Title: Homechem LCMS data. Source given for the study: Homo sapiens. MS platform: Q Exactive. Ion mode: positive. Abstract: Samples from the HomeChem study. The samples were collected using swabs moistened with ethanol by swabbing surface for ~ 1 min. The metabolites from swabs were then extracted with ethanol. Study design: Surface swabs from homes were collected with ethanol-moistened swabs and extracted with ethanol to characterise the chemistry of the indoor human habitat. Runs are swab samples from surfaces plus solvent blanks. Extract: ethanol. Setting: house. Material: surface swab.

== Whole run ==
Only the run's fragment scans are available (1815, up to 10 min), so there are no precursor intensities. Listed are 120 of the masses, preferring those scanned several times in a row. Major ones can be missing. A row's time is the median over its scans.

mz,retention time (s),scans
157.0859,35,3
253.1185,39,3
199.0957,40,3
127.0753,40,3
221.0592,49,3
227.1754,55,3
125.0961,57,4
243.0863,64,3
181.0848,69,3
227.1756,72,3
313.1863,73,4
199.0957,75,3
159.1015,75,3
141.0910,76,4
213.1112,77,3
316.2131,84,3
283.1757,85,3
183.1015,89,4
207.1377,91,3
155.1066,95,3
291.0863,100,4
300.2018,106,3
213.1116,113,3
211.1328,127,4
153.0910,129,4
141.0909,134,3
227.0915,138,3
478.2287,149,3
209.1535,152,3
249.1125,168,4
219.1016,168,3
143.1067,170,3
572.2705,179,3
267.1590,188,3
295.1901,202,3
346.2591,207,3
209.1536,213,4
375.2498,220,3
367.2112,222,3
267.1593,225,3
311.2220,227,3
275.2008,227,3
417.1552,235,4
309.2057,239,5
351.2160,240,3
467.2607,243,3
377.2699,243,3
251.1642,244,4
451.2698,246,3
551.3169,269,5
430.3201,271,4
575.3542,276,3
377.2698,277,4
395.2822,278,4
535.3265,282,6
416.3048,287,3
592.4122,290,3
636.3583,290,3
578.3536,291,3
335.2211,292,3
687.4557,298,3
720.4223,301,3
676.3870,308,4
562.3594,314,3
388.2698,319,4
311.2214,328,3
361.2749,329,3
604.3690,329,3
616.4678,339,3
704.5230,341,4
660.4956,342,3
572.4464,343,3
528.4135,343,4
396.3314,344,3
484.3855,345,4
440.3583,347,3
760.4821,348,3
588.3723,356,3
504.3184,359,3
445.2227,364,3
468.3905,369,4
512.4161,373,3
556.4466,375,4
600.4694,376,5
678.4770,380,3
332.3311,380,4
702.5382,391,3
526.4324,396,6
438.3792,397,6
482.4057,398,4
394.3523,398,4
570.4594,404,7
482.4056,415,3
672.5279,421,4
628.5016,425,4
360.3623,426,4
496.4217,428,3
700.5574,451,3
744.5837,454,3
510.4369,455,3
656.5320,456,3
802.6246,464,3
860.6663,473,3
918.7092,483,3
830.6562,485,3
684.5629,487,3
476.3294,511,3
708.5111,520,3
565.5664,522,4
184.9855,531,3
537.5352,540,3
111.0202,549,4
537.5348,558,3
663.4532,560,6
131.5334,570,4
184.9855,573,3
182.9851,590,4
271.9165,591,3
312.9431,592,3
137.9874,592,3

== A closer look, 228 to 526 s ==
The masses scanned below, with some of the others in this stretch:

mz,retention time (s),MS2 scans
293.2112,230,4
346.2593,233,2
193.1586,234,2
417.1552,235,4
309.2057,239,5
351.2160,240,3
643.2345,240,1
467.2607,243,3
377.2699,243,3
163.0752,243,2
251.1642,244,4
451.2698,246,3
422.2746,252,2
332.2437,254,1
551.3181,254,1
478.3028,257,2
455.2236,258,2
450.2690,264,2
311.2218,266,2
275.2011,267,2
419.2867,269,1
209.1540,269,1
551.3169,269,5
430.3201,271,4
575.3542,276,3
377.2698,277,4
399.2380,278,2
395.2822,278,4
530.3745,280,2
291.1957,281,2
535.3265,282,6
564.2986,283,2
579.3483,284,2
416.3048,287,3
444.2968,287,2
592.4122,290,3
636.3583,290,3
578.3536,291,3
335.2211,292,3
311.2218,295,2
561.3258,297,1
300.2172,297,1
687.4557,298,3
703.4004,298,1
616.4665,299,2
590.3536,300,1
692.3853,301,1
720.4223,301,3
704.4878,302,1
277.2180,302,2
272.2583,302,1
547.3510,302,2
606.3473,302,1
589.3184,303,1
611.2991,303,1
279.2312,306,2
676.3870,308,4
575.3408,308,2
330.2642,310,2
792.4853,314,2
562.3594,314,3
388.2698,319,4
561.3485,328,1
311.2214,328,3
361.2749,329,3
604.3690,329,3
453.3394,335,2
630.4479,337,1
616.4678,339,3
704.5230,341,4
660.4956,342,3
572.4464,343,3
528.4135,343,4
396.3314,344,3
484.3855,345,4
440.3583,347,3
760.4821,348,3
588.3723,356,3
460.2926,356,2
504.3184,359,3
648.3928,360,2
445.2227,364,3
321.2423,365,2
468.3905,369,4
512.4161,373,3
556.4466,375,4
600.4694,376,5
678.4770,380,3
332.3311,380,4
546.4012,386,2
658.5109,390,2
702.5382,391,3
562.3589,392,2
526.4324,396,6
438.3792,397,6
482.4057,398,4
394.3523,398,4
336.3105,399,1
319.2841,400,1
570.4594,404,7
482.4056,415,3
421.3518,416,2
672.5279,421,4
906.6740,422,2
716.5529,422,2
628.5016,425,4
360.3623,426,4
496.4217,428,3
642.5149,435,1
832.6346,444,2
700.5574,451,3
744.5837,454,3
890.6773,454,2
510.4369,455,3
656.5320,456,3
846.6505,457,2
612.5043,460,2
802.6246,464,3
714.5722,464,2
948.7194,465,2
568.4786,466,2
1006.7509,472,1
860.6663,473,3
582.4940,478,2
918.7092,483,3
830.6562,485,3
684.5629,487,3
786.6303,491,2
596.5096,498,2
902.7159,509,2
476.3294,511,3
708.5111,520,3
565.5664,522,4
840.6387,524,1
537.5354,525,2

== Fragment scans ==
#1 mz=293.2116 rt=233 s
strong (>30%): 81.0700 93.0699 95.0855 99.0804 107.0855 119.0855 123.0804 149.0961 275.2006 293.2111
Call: The ion is C18H29O3+. Confidence 1.00.
Fragment ions:
81.0700 = C6H9+
93.0699 = C7H9+
95.0855 = C7H11+
99.0804 = C6H11O+
107.0855 = C8H11+
119.0855 = C9H11+
123.0804 = C8H11O+
149.0961 = C10H13O+
275.2006 = C18H27O2+
293.2111 = precursor

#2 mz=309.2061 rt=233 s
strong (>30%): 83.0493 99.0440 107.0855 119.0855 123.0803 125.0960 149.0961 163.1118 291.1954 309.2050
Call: The ion is C18H29O4+. Confidence 0.99.
Fragment ions:
83.0493 = C5H7O+
99.0440 = C5H7O2+
107.0855 = C8H11+
119.0855 = C9H11+
123.0803 = C8H11O+
125.0960 = C8H13O+
149.0961 = C10H13O+
163.1118 = C11H15O+
291.1954 = C18H27O3+
309.2050 = precursor

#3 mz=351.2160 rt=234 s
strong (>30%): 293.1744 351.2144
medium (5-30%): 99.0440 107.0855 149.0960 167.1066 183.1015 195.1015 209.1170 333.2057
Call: The ion is C20H31O5+. Confidence 1.00.
Fragment ions:
99.0440 = C5H7O2+
107.0855 = C8H11+
149.0960 = C10H13O+
167.1066 = C10H15O2+
183.1015 = C10H15O3+
195.1015 = C11H15O3+
209.1170 = C12H17O3+
293.1744 = C17H25O4+
333.2057 = C20H29O4+
351.2144 = precursor

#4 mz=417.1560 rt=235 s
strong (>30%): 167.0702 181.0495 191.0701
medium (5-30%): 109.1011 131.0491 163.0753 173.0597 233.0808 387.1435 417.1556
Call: The ion is C22H25O8+. Confidence 1.00. Class: Furanoid lignans.
Fragment ions:
109.1011 = C8H13+
131.0491 = C9H7O+
163.0753 = C10H11O2+
167.0702 = C9H11O3+
173.0597 = C11H9O2+
181.0495 = C9H9O4+
191.0701 = C11H11O3+
233.0808 = C13H13O4+
387.1435 = C21H23O7+
417.1556 = precursor

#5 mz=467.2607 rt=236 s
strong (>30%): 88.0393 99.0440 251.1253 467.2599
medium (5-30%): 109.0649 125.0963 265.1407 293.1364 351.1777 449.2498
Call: Best formula C21H34N6O6 as [M+H]+; not identified further.
Fragment ions:
88.0393 = C3H6NO2+
99.0440 = C5H7O2+
109.0649 = C7H9O+
125.0963 = C8H13O+
251.1253 = C10H15N6O2+
265.1407 = C11H17N6O2+
293.1364 = C12H17N6O3+
351.1777 = C15H23N6O4+
449.2498 = C21H33N6O5+
467.2599 = precursor

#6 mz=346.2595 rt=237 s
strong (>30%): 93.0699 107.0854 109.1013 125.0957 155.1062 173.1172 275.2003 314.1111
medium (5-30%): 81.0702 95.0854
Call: Ion C18H36NO5+, likely [M+NH4]+ of C18H32O5; structure open. Confidence 0.96. Class: Fatty Acyls.
Fragment ions:
81.0702 = C6H9+
93.0699 = C7H9+
95.0854 = C7H11+
107.0854 = C8H11+
109.1013 = C8H13+
125.0957 = C8H13O+
155.1062 = C9H15O2+
173.1172 = C9H17O3+
275.2003 = C18H27O2+

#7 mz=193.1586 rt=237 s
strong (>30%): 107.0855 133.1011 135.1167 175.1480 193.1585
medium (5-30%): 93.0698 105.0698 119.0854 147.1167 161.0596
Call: The ion is C13H21O+. Confidence 1.00.
Fragment ions:
93.0698 = C7H9+
105.0698 = C8H9+
107.0855 = C8H11+
119.0854 = C9H11+
133.1011 = C10H13+
135.1167 = C10H15+
147.1167 = C11H15+
175.1480 = C13H19+
193.1585 = precursor

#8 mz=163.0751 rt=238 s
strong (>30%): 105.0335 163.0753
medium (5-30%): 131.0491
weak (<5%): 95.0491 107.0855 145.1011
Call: The ion is C10H11O2+. Confidence 1.00.
Fragment ions:
95.0491 = C6H7O+
105.0335 = C7H5O+
131.0491 = C9H7O+
163.0753 = precursor

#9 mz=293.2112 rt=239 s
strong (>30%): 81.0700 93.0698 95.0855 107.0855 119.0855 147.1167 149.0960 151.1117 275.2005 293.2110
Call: The ion is C18H29O3+. Confidence 1.00. Class: Fatty Acyls.
Fragment ions:
81.0700 = C6H9+
93.0698 = C7H9+
95.0855 = C7H11+
107.0855 = C8H11+
119.0855 = C9H11+
147.1167 = C11H15+
149.0960 = C10H13O+
151.1117 = C10H15O+
275.2005 = C18H27O2+
293.2110 = precursor

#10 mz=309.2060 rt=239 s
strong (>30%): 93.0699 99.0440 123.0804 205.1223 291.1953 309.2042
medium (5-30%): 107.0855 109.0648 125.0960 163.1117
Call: The ion is C18H29O4+. Confidence 1.00.
Fragment ions:
93.0699 = C7H9+
99.0440 = C5H7O2+
107.0855 = C8H11+
109.0648 = C7H9O+
123.0804 = C8H11O+
125.0960 = C8H13O+
163.1117 = C11H15O+
205.1223 = C13H17O2+
291.1953 = C18H27O3+
309.2042 = precursor

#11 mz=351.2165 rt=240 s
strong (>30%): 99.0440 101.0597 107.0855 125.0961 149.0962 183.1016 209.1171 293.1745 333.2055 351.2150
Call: The ion is C20H31O5+. Confidence 1.00.
Fragment ions:
99.0440 = C5H7O2+
101.0597 = C5H9O2+
107.0855 = C8H11+
125.0961 = C8H13O+
149.0962 = C10H13O+
183.1016 = C10H15O3+
209.1171 = C12H17O3+
293.1745 = C17H25O4+
333.2055 = C20H29O4+
351.2150 = precursor

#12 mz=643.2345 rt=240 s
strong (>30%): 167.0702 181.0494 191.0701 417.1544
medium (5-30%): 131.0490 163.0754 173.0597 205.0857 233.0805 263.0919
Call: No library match. Formula candidates: C28H39N2O15+, score 0.39.

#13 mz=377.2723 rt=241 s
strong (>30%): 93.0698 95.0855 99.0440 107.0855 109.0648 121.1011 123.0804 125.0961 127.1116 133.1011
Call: Formula only (level 4): ion C20H41O4S+; adduct uncertain.
Fragment ions:
93.0698 = C7H9+
95.0855 = C7H11+
99.0440 = C5H7O2+
107.0855 = C8H11+
109.0648 = C7H9O+
121.1011 = C9H13+
123.0804 = C8H11O+
125.0961 = C8H13O+
127.1116 = C8H15O+
133.1011 = C10H13+

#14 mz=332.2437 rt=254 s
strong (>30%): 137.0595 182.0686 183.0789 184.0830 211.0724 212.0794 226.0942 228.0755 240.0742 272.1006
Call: Tentative composition C17H34NO5+. This scan alone may not settle the call.

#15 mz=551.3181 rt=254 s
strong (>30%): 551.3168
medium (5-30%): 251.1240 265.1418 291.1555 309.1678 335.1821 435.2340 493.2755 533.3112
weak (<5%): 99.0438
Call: Tentative composition C28H48NaO9+. Confidence 0.57.
Fragment ions:
99.0438 = C5H7O2+
265.1418 = C13H22NaO4+
309.1678 = C15H26NaO5+
335.1821 = C17H28NaO5+
435.2340 = C22H36NaO7+
493.2755 = C25H42NaO8+
551.3168 = precursor

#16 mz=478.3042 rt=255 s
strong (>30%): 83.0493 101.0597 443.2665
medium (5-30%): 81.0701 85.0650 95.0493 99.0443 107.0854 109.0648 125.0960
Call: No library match. Formula candidates: C27H41N3NaO3+, score 0.09. Precursor loses H2O + NH3 to 443.2665. Fragments with one fitting formula: 125.0960 C8H13O+, 109.0648 C7H9O+, 107.0854 C8H11+, 101.0597 C5H9O2+, 99.0443 C5H7O2+, 95.0493 C6H7O+, 85.0650 C5H9O+, 83.0493 C5H7O+, 81.0701 C6H9+.

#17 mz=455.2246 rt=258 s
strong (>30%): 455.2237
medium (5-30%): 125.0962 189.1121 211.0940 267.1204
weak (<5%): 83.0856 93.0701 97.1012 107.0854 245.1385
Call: Tentative composition C21H36NaO9+.
Fragment ions:
83.0856 = C6H11+
93.0701 = C7H9+
97.1012 = C7H13+
107.0854 = C8H11+
125.0962 = C8H13O+
189.1121 = C9H17O4+
211.0940 = C9H16NaO4+
245.1385 = C12H21O5+
267.1204 = C12H20NaO5+
455.2237 = precursor

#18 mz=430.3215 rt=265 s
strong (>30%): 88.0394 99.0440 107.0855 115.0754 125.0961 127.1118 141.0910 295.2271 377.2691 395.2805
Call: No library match. Formula: undetermined. Fragments with one fitting formula: 141.0910 C8H13O2+, 127.1118 C8H15O+, 125.0961 C8H13O+, 115.0754 C6H11O2+, 107.0855 C8H11+, 99.0440 C5H7O2+, 88.0394 C3H6NO2+.

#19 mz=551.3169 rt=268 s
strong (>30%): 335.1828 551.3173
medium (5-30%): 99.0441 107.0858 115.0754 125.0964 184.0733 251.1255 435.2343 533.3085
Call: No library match. Formula: undetermined. Fragments with one fitting formula: 125.0964 C8H13O+, 115.0754 C6H11O2+, 107.0858 C8H11+, 99.0441 C5H7O2+.

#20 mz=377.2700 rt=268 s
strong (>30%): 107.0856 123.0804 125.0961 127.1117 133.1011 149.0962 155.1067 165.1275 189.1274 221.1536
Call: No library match. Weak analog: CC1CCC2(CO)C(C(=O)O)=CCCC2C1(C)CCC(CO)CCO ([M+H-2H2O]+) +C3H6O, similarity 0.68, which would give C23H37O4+. Formula candidates: C23H37O4+, score 0.82. If C23H37O4+: peaks explained: 221.1536 C14H21O2+, 189.1274 C13H17O+, 165.1275 C11H17O+, 155.1067 C9H15O2+, 149.0962 C10H13O+, 133.1011 C10H13+, 127.1117 C8H15O+, 125.0961 C8H13O+, 123.0804 C8H11O+, 107.0856 C8H11+.

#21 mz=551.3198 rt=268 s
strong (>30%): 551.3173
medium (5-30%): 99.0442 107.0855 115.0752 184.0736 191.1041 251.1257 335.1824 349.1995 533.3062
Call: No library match. Formula: undetermined. Fragments with one fitting formula: 115.0752 C6H11O2+, 107.0855 C8H11+, 99.0442 C5H7O2+.

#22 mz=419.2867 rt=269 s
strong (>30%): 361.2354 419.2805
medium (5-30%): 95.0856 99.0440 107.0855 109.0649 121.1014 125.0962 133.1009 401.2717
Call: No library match. Formula: undetermined. Fragments with one fitting formula: 133.1009 C10H13+, 125.0962 C8H13O+, 121.1014 C9H13+, 109.0649 C7H9O+, 107.0855 C8H11+, 99.0440 C5H7O2+, 95.0856 C7H11+.

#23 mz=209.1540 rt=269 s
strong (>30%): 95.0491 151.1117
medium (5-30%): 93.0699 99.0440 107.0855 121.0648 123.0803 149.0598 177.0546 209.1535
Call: Ion C13H21O2+, likely [M+H]+ of C13H20O2; structure open. Confidence 0.81.
Fragment ions:
93.0699 = C7H9+
95.0491 = C6H7O+
99.0440 = C5H7O2+
107.0855 = C8H11+
121.0648 = C8H9O+
123.0803 = C8H11O+
151.1117 = C10H15O+
209.1535 = precursor

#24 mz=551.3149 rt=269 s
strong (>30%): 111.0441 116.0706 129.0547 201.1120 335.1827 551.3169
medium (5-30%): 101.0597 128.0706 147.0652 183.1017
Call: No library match. Formula: undetermined. Fragments with one fitting formula: 147.0652 C6H11O4+, 129.0547 C6H9O3+, 128.0706 C6H10NO2+, 116.0706 C5H10NO2+, 111.0441 C6H7O2+, 101.0597 C5H9O2+.

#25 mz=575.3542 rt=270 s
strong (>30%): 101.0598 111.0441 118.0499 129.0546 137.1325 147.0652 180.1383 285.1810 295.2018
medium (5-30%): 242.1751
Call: Ion C28H51N2O10+, likely [M+H]+ of C28H50N2O10; structure open. Confidence 0.81.
Fragment ions:
101.0598 = C5H9O2+
111.0441 = C6H7O2+
118.0499 = C4H8NO3+
129.0546 = C6H9O3+
137.1325 = C10H17+
147.0652 = C6H11O4+
180.1383 = C11H18NO+
242.1751 = C13H24NO3+
285.1810 = C14H25N2O4+
295.2018 = C16H27N2O3+

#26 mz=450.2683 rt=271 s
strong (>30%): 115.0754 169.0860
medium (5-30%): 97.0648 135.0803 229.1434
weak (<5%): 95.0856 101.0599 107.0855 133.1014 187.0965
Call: Tentative composition C21H40NO9+. Confidence 0.57.
Fragment ions:
97.0648 = C6H9O+
115.0754 = C6H11O2+
135.0803 = C9H11O+
169.0860 = C9H13O3+
229.1434 = C12H21O4+

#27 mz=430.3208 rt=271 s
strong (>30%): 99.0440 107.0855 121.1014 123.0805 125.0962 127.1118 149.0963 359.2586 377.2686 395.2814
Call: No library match. Formula: undetermined. Fragments with one fitting formula: 149.0963 C10H13O+, 127.1118 C8H15O+, 125.0962 C8H13O+, 123.0805 C8H11O+, 121.1014 C9H13+, 107.0855 C8H11+, 99.0440 C5H7O2+.

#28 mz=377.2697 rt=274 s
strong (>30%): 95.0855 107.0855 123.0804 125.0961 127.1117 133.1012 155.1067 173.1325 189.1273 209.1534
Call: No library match. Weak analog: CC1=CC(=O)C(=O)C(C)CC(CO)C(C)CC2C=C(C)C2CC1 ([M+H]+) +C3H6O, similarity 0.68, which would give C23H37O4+. Formula candidates: C23H37O4+, score 0.89. If C23H37O4+: fragment formulas: 209.1534 C13H21O2+, 189.1273 C13H17O+, 173.1325 C13H17+, 155.1067 C9H15O2+, 133.1012 C10H13+, 127.1117 C8H15O+, 125.0961 C8H13O+, 123.0804 C8H11O+, 107.0855 C8H11+, 95.0855 C7H11+.

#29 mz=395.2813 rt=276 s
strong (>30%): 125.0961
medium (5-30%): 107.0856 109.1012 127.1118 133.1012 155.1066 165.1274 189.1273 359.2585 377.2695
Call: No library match. Formula: undetermined. Precursor loses H2O to 377.2695. Fragments with one fitting formula: 165.1274 C11H17O+, 155.1066 C9H15O2+, 133.1012 C10H13+, 127.1118 C8H15O+, 125.0961 C8H13O+, 109.1012 C8H13+, 107.0856 C8H11+.

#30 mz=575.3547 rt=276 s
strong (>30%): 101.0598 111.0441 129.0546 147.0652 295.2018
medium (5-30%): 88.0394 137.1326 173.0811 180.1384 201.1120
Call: Tentative composition C28H51N2O10+. Confidence 0.59.
Fragment ions:
88.0394 = C3H6NO2+
101.0598 = C5H9O2+
111.0441 = C6H7O2+
129.0546 = C6H9O3+
137.1326 = C10H17+
147.0652 = C6H11O4+
173.0811 = C8H13O4+
180.1384 = C11H18NO+
201.1120 = C10H17O4+
295.2018 = C16H27N2O3+

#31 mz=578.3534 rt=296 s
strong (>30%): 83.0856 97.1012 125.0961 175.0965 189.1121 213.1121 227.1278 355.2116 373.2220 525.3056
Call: Tentative composition C28H52NO11+.
Fragment ions:
83.0856 = C6H11+
97.1012 = C7H13+
125.0961 = C8H13O+
175.0965 = C8H15O4+
189.1121 = C9H17O4+
213.1121 = C11H17O4+
227.1278 = C12H19O4+
355.2116 = C19H31O6+
373.2220 = C19H33O7+
525.3056 = C28H45O9+

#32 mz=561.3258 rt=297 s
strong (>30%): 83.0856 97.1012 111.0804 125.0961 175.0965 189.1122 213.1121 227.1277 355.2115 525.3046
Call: Tentative composition C28H49O11+.
Fragment ions:
83.0856 = C6H11+
97.1012 = C7H13+
111.0804 = C7H11O+
125.0961 = C8H13O+
175.0965 = C8H15O4+
189.1122 = C9H17O4+
213.1121 = C11H17O4+
227.1277 = C12H19O4+
355.2115 = C19H31O6+
525.3046 = C28H45O9+

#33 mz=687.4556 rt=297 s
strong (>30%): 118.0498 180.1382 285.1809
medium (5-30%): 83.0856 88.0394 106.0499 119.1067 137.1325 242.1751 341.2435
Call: Ion C34H63N4O10+, likely [M+H]+ of C34H62N4O10; structure open. Confidence 0.82. Class: Carboxylic acids and derivatives.
Chance of each structure for C34H62N4O10 [M+H]+:
CC1(C)CC(NC(=O)OCCCCCCOC(=O)NC2CC(C)(C)CC(C)(CNC(=O)OCCO)C2)CC(C)(CNC(=O)OCCO)C1 (in silico) 0.15
CC1(C)CC(NC(=O)OCCO)CC(C)(CNC(=O)OCCCCCCOC(=O)NCC2(C)CC(NC(=O)OCCO)CC(C)(C)C2)C1 (in silico) 0.03
none of these 0.82
Fragment ions:
83.0856 = C6H11+
88.0394 = C3H6NO2+
106.0499 = C3H8NO3+
118.0498 = C4H8NO3+
119.1067 = C6H15O2+
137.1325 = C10H17+
180.1382 = C11H18NO+
242.1751 = C13H24NO3+
285.1809 = C14H25N2O4+
341.2435 = C18H33N2O4+

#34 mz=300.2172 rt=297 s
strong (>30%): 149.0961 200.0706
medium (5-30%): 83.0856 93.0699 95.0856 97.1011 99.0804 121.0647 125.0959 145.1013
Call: Tentative composition C16H30NO4+. This ion alone may not settle the call. Confidence 0.72.
Fragment ions:
83.0856 = C6H11+
93.0699 = C7H9+
95.0856 = C7H11+
97.1011 = C7H13+
99.0804 = C6H11O+
121.0647 = C8H9O+
125.0959 = C8H13O+
145.1013 = C11H13+
149.0961 = C10H13O+

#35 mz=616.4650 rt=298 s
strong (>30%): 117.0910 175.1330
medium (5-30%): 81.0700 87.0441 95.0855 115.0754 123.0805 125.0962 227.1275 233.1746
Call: [M+NH4]+ of C30H62O11; best candidate, uncertain: PPG (10), CC(O)COC(C)COC(C)COC(C)COC(C)COC(C)COC(C)COC(C)COC(C)COC(C)CO. Confidence 0.69.
Chance of each structure for C30H62O11 [M+NH4]+:
PPG (10), CC(O)COC(C)COC(C)COC(C)COC(C)COC(C)COC(C)COC(C)COC(C)COC(C)CO 0.69
CC(O)COC(C)COC(C)COC(C)COC(C)COCC(C)OCC(C)OCC(C)OCC(C)OCC(C)O 0.07
none of these 0.24
Fragment ions:
81.0700 = C6H9+
87.0441 = C4H7O2+
95.0855 = C7H11+
115.0754 = C6H11O2+
117.0910 = C6H13O2+
123.0805 = C8H11O+
125.0962 = C8H13O+
175.1330 = C9H19O3+
227.1275 = C12H19O4+
233.1746 = C12H25O4+

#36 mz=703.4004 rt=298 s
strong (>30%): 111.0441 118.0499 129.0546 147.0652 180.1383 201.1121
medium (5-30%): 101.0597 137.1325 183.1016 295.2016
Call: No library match. Formula candidates: C34H59N2O13+, score 0.33. Fragments with one fitting formula: 147.0652 C6H11O4+, 137.1325 C10H17+, 129.0546 C6H9O3+, 118.0499 C4H8NO3+, 111.0441 C6H7O2+, 101.0597 C5H9O2+.

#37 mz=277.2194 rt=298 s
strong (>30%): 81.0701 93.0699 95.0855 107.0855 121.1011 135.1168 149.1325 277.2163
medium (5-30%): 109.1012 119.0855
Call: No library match. Formula candidates: C15H33O2S+, score 0.17.

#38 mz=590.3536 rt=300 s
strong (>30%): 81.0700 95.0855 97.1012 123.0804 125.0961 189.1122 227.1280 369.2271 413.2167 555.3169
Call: Tentative composition C29H52NO11+. Confidence 0.67.
Fragment ions:
81.0700 = C6H9+
95.0855 = C7H11+
97.1012 = C7H13+
123.0804 = C8H11O+
125.0961 = C8H13O+
189.1122 = C9H17O4+
227.1280 = C12H19O4+
369.2271 = C20H33O6+
413.2167 = C21H33O8+
555.3169 = C29H47O10+

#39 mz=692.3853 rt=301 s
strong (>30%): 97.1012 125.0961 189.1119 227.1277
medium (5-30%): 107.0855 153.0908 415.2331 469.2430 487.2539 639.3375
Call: Ion C33H58NO14+, likely [M+NH4]+ of C33H54O14; structure open. This scan alone may not settle the call. Confidence 0.77.
Fragment ions:
97.1012 = C7H13+
107.0855 = C8H11+
125.0961 = C8H13O+
153.0908 = C9H13O2+
189.1119 = C9H17O4+
227.1277 = C12H19O4+
415.2331 = C21H35O8+
469.2430 = C24H37O9+
487.2539 = C24H39O10+
639.3375 = C33H51O12+

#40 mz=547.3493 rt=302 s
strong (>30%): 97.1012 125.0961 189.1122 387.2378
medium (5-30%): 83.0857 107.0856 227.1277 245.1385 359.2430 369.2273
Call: Ion C28H51O10+, likely [M+H]+ of C28H50O10; structure open. Confidence 0.84.
Fragment ions:
83.0857 = C6H11+
97.1012 = C7H13+
107.0856 = C8H11+
125.0961 = C8H13O+
189.1122 = C9H17O4+
227.1277 = C12H19O4+
245.1385 = C12H21O5+
359.2430 = C19H35O6+
369.2273 = C20H33O6+
387.2378 = C20H35O7+

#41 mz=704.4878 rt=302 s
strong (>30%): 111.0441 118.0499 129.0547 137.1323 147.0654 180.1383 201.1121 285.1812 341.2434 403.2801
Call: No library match. Formula: undetermined. Fragments with one fitting formula: 147.0654 C6H11O4+, 137.1323 C10H17+, 129.0547 C6H9O3+, 118.0499 C4H8NO3+, 111.0441 C6H7O2+.

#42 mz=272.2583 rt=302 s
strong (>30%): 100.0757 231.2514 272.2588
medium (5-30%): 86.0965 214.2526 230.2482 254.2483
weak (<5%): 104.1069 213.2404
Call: Ion C16H34NO2+, likely [M+H]+ of C16H33NO2; structure open.

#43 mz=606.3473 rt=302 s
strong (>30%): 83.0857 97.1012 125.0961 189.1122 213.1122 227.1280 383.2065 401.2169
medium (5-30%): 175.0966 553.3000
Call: Tentative composition C29H52NO12+.
Fragment ions:
83.0857 = C6H11+
97.1012 = C7H13+
125.0961 = C8H13O+
175.0966 = C8H15O4+
189.1122 = C9H17O4+
213.1122 = C11H17O4+
227.1280 = C12H19O4+
383.2065 = C20H31O7+
401.2169 = C20H33O8+
553.3000 = C29H45O10+

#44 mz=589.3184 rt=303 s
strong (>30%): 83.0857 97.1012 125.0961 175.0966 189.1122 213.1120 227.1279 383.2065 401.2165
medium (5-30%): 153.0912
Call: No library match. Formula: undetermined. Fragments with one fitting formula: 153.0912 C9H13O2+, 125.0961 C8H13O+, 97.1012 C7H13+, 83.0857 C6H11+.

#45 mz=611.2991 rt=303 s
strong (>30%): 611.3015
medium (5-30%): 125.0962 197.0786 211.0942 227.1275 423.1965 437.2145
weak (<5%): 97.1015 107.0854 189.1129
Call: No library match. Formula: undetermined. Fragments with one fitting formula: 125.0962 C8H13O+, 107.0854 C8H11+, 97.1015 C7H13+.

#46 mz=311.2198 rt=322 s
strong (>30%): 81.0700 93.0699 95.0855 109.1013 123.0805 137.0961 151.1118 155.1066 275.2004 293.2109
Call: Tentative composition C21H28NO+. The selected precursor is its M+1 isotope peak. Confidence 0.66.

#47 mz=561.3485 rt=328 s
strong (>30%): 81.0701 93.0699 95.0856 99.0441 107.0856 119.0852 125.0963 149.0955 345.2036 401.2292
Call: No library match. Formula: undetermined. Fragments with one fitting formula: 125.0963 C8H13O+, 119.0852 C9H11+, 107.0856 C8H11+, 99.0441 C5H7O2+, 95.0856 C7H11+, 93.0699 C7H9+, 81.0701 C6H9+.

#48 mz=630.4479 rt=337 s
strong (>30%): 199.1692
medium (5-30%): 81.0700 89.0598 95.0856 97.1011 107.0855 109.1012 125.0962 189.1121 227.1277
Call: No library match. Formula candidates: C36H60N3O6+, score 0.44. Fragments with one fitting formula: 125.0962 C8H13O+, 109.1012 C8H13+, 107.0855 C8H11+, 97.1011 C7H13+, 95.0856 C7H11+, 89.0598 C4H9O2+, 81.0700 C6H9+.

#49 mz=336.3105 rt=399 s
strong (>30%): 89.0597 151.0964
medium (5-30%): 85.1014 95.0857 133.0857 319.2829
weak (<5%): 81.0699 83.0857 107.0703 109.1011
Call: [M+NH4]+ of C18H38O4; probably Triethylene Glycol Monododecyl Ether, CCCCCCCCCCCCOCCOCCOCCO or a near isomer. Confidence 0.71. Class: Organooxygen compounds.
Fragment ions:
83.0857 = C6H11+
85.1014 = C6H13+
95.0857 = C7H11+
107.0703 = C4H11O3+
109.1011 = C8H13+
151.0964 = C6H15O4+

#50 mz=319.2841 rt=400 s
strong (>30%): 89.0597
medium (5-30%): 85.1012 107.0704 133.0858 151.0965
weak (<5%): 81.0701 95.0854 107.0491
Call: Appears at about the same time as scan 49, and the two masses fit one molecule, C18H38O4, as [M+NH4]+ there and [M+H]+ here. Level 3: C18H38O4 | [M+H]+ | Triethylene Glycol Monododecyl Ether or isomer | CCCCCCCCCCCCOCCOCCOCCO Chain, branch and double-bond positions are not determined.
Fragment ions:
85.1012 = C6H13+
107.0704 = C4H11O3+
151.0965 = C6H15O4+

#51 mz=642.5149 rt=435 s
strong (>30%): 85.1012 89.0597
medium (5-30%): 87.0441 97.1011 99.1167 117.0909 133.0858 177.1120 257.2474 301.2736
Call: Ion C33H72NO10+, likely [M+NH4]+ of C33H68O10; structure open. Confidence 1.00. Class: Organooxygen compounds.
Chance of each structure for C33H68O10 [M+NH4]+:
CCCCCCCCCCCCOCCOCCOCCOCCOCCOCCOCCOCCOCCOC(C)C 0.17
none of these 0.83
Fragment ions:
85.1012 = C6H13+
87.0441 = C4H7O2+
89.0597 = C4H9O2+
97.1011 = C7H13+
99.1167 = C7H15+
117.0909 = C6H13O2+
133.0858 = C6H13O3+
177.1120 = C8H17O4+
257.2474 = C16H33O2+
301.2736 = C18H37O3+

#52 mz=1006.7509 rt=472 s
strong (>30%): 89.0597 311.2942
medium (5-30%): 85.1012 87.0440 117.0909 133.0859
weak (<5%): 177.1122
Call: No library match. Formula: undetermined. Fragments with one fitting formula: 133.0859 C6H13O3+, 117.0909 C6H13O2+, 89.0597 C4H9O2+, 87.0440 C4H7O2+, 85.1012 C6H13+.

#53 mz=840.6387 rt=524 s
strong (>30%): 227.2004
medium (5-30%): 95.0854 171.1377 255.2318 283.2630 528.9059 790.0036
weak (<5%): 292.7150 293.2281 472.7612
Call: Ion C44H90NO13+, likely [M+NH4]+ of C44H86O13; structure open. Confidence 0.86.
Chance of each structure for C44H86O13 [M+NH4]+:
CCCCCCCCCCCC(=O)OCCOCCOCCOCCOCCOCCOCCOCCOCCOCCOC(=O)CCCCCCCCCCC 0.45
CCCCCCCCCCCCCCCC(=O)OCCOCCOCCOCCOCCOCCOCCOCCOCCOCCOC(=O)CCCCCCC 0.08
CCCCCCCCCCCCCC(=O)OCCOCCOCCOCCOCCOCCOCCOCCOCCOCCOC(=O)CCCCCCCCC (in silico) 0.04
CCCCCCCCCCCCCCCC(=O)OCCOCCOCCOCCOCCOCCOCCOCCOCCOCCOC(=O)C(CC)CCCC 0.03
none of these 0.40
Fragment ions:
95.0854 = C7H11+
171.1377 = C10H19O2+
227.2004 = C14H27O2+
255.2318 = C16H31O2+
283.2630 = C18H35O2+

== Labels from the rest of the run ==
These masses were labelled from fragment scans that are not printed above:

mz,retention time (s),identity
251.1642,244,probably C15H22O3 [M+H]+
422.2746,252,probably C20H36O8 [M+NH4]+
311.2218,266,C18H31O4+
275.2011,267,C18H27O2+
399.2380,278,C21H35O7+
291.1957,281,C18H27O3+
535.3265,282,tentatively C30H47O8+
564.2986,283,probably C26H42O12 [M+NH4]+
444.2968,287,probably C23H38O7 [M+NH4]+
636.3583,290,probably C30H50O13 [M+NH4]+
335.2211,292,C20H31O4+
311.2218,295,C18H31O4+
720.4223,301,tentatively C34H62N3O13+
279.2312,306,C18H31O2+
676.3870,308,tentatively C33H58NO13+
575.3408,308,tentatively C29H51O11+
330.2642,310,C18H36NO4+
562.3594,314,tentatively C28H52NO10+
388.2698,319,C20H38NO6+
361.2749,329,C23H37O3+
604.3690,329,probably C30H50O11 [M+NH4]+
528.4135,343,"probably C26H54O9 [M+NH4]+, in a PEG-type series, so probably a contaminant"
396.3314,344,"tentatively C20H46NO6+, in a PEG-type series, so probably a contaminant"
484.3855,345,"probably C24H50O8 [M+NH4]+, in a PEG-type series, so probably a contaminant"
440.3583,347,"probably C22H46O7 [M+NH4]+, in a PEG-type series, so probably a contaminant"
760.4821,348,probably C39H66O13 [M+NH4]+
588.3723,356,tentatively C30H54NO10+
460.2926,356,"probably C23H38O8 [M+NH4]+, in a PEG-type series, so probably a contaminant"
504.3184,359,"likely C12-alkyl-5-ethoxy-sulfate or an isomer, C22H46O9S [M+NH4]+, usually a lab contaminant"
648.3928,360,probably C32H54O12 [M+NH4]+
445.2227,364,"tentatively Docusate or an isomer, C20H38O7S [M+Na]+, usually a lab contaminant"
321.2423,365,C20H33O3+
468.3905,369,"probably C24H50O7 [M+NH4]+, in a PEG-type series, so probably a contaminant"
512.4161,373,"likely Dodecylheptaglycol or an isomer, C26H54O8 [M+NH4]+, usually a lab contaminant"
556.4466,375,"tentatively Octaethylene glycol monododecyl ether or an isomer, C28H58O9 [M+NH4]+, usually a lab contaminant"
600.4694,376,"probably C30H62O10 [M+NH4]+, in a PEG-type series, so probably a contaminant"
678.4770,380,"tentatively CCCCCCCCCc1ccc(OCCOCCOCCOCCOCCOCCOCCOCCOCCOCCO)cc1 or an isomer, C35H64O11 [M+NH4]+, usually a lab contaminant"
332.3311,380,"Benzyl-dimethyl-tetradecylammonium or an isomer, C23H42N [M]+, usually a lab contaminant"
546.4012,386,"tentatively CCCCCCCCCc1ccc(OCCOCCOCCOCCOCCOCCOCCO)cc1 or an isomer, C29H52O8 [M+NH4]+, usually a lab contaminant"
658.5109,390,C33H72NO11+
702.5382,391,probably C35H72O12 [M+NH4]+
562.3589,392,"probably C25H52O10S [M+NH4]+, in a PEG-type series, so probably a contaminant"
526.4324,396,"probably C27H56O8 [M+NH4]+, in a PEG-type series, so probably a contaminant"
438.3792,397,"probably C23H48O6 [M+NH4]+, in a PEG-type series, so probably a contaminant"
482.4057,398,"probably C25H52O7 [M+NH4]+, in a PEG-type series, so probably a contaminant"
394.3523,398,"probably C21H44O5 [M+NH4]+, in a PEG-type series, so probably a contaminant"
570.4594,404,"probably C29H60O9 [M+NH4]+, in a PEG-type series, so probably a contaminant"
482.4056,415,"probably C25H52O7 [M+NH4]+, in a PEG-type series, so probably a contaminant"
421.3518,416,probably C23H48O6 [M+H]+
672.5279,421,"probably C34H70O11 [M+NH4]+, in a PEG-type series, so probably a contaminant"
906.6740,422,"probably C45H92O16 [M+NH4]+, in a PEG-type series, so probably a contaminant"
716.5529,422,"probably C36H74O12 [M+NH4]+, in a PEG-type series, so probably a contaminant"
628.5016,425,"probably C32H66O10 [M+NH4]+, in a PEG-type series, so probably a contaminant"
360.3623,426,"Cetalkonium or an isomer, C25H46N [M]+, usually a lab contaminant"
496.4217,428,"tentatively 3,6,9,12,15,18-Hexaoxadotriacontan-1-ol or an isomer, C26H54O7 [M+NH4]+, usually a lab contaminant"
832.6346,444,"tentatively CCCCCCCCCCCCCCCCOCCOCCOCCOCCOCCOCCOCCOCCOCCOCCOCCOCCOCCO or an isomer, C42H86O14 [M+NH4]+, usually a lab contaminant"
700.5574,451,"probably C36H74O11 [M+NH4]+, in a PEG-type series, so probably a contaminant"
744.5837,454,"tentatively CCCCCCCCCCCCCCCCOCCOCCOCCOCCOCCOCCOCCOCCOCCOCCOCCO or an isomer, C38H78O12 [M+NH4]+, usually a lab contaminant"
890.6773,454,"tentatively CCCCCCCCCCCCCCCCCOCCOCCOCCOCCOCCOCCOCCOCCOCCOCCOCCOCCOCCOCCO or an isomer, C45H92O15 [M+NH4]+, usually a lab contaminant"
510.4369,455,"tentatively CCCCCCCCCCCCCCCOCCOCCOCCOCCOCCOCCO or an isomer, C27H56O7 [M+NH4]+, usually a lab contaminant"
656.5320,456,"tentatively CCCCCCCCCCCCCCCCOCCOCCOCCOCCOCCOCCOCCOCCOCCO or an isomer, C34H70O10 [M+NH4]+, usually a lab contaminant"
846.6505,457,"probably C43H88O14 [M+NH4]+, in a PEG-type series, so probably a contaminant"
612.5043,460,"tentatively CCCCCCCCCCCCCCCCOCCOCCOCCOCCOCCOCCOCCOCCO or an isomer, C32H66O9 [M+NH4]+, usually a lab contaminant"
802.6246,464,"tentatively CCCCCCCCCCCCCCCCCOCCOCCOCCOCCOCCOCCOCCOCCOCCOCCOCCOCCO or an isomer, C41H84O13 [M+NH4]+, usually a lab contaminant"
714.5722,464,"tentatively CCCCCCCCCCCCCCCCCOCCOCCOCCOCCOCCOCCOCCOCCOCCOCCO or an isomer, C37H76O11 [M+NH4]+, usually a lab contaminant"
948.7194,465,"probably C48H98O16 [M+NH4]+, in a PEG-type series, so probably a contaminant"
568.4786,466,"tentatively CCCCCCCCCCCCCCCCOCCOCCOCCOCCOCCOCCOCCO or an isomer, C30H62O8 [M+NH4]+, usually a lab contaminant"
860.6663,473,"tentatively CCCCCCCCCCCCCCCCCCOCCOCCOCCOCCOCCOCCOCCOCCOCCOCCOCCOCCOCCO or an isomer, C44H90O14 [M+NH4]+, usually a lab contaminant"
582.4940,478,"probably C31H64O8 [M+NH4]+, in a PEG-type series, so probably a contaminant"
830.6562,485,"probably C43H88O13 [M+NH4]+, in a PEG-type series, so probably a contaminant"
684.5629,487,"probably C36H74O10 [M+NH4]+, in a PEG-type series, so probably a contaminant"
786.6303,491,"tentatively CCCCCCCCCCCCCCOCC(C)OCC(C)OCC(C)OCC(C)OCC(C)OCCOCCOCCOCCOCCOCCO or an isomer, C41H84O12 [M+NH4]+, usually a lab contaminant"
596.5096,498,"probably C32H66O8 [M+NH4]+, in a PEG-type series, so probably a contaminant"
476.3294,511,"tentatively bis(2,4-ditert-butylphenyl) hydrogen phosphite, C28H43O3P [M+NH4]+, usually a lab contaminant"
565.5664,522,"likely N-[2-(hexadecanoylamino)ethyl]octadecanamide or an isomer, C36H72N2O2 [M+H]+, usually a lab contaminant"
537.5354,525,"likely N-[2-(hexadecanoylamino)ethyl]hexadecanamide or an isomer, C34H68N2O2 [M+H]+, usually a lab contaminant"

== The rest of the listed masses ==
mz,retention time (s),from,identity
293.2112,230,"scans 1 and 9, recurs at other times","C18H29O3+ (perhaps background, or a peak's tail)"
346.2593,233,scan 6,probably C18H32O5 [M+NH4]+
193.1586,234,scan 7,C13H21O+
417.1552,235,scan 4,C22H25O8+
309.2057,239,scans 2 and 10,C18H29O4+
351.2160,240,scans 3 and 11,C20H31O5+
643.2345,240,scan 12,unknown
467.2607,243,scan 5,probably C21H34N6O6 [M+H]+
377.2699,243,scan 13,C20H41O4S+
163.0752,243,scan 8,C10H11O2+
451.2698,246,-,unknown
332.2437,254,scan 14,tentatively C17H34NO5+
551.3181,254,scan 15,tentatively C28H48NaO9+
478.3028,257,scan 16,unknown
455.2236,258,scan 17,tentatively C21H36NaO9+
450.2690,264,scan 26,tentatively C21H40NO9+
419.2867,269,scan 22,unknown
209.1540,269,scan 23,probably C13H20O2 [M+H]+
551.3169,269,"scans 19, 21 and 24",unknown
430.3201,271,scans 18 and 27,unknown
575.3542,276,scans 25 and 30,probably C28H50N2O10 [M+H]+
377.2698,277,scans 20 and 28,unknown
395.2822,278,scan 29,unknown
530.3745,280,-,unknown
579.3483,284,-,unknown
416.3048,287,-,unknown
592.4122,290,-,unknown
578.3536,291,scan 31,tentatively C28H52NO11+
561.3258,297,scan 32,tentatively C28H49O11+
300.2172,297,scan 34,tentatively C16H30NO4+
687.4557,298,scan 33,probably C34H62N4O10 [M+H]+
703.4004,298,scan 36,unknown
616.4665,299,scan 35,"tentatively PPG (10), C30H62O11 [M+NH4]+, usually a lab contaminant"
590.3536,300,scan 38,tentatively C29H52NO11+
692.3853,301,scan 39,probably C33H54O14 [M+NH4]+
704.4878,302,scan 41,unknown
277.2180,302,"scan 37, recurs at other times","unknown (perhaps background, or a peak's tail)"
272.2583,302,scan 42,probably C16H33NO2 [M+H]+
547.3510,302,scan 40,probably C28H50O10 [M+H]+
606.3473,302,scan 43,tentatively C29H52NO12+
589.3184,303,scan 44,unknown
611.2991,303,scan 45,unknown
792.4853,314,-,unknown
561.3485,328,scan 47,unknown
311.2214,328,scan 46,perhaps an isotope peak of C21H28NO+
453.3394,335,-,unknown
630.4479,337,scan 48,unknown
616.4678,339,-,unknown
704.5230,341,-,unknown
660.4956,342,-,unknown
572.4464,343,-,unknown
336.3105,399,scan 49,"likely Triethylene Glycol Monododecyl Ether or an isomer, C18H38O4 [M+NH4]+, usually a lab contaminant"
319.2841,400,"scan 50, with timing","probably [M+H]+ of the molecule that gives 336.3105 (likely Triethylene Glycol Monododecyl Ether or an isomer), usually a lab contaminant"
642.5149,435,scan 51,"probably C33H68O10 [M+NH4]+, in a PEG-type series, so probably a contaminant"
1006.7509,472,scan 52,unknown
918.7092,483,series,"probably an ethoxylated polymer, one of a series with steps of C2H4O"
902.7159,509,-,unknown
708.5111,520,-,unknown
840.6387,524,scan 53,probably C44H86O13 [M+NH4]+

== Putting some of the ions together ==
- At 399 s, 2 masses probably come from one molecule, likely Triethylene Glycol Monododecyl Ether or an isomer (C18H38O4), usually a lab contaminant: 336.3105 [M+NH4]+ and 319.2841 [M+H]+.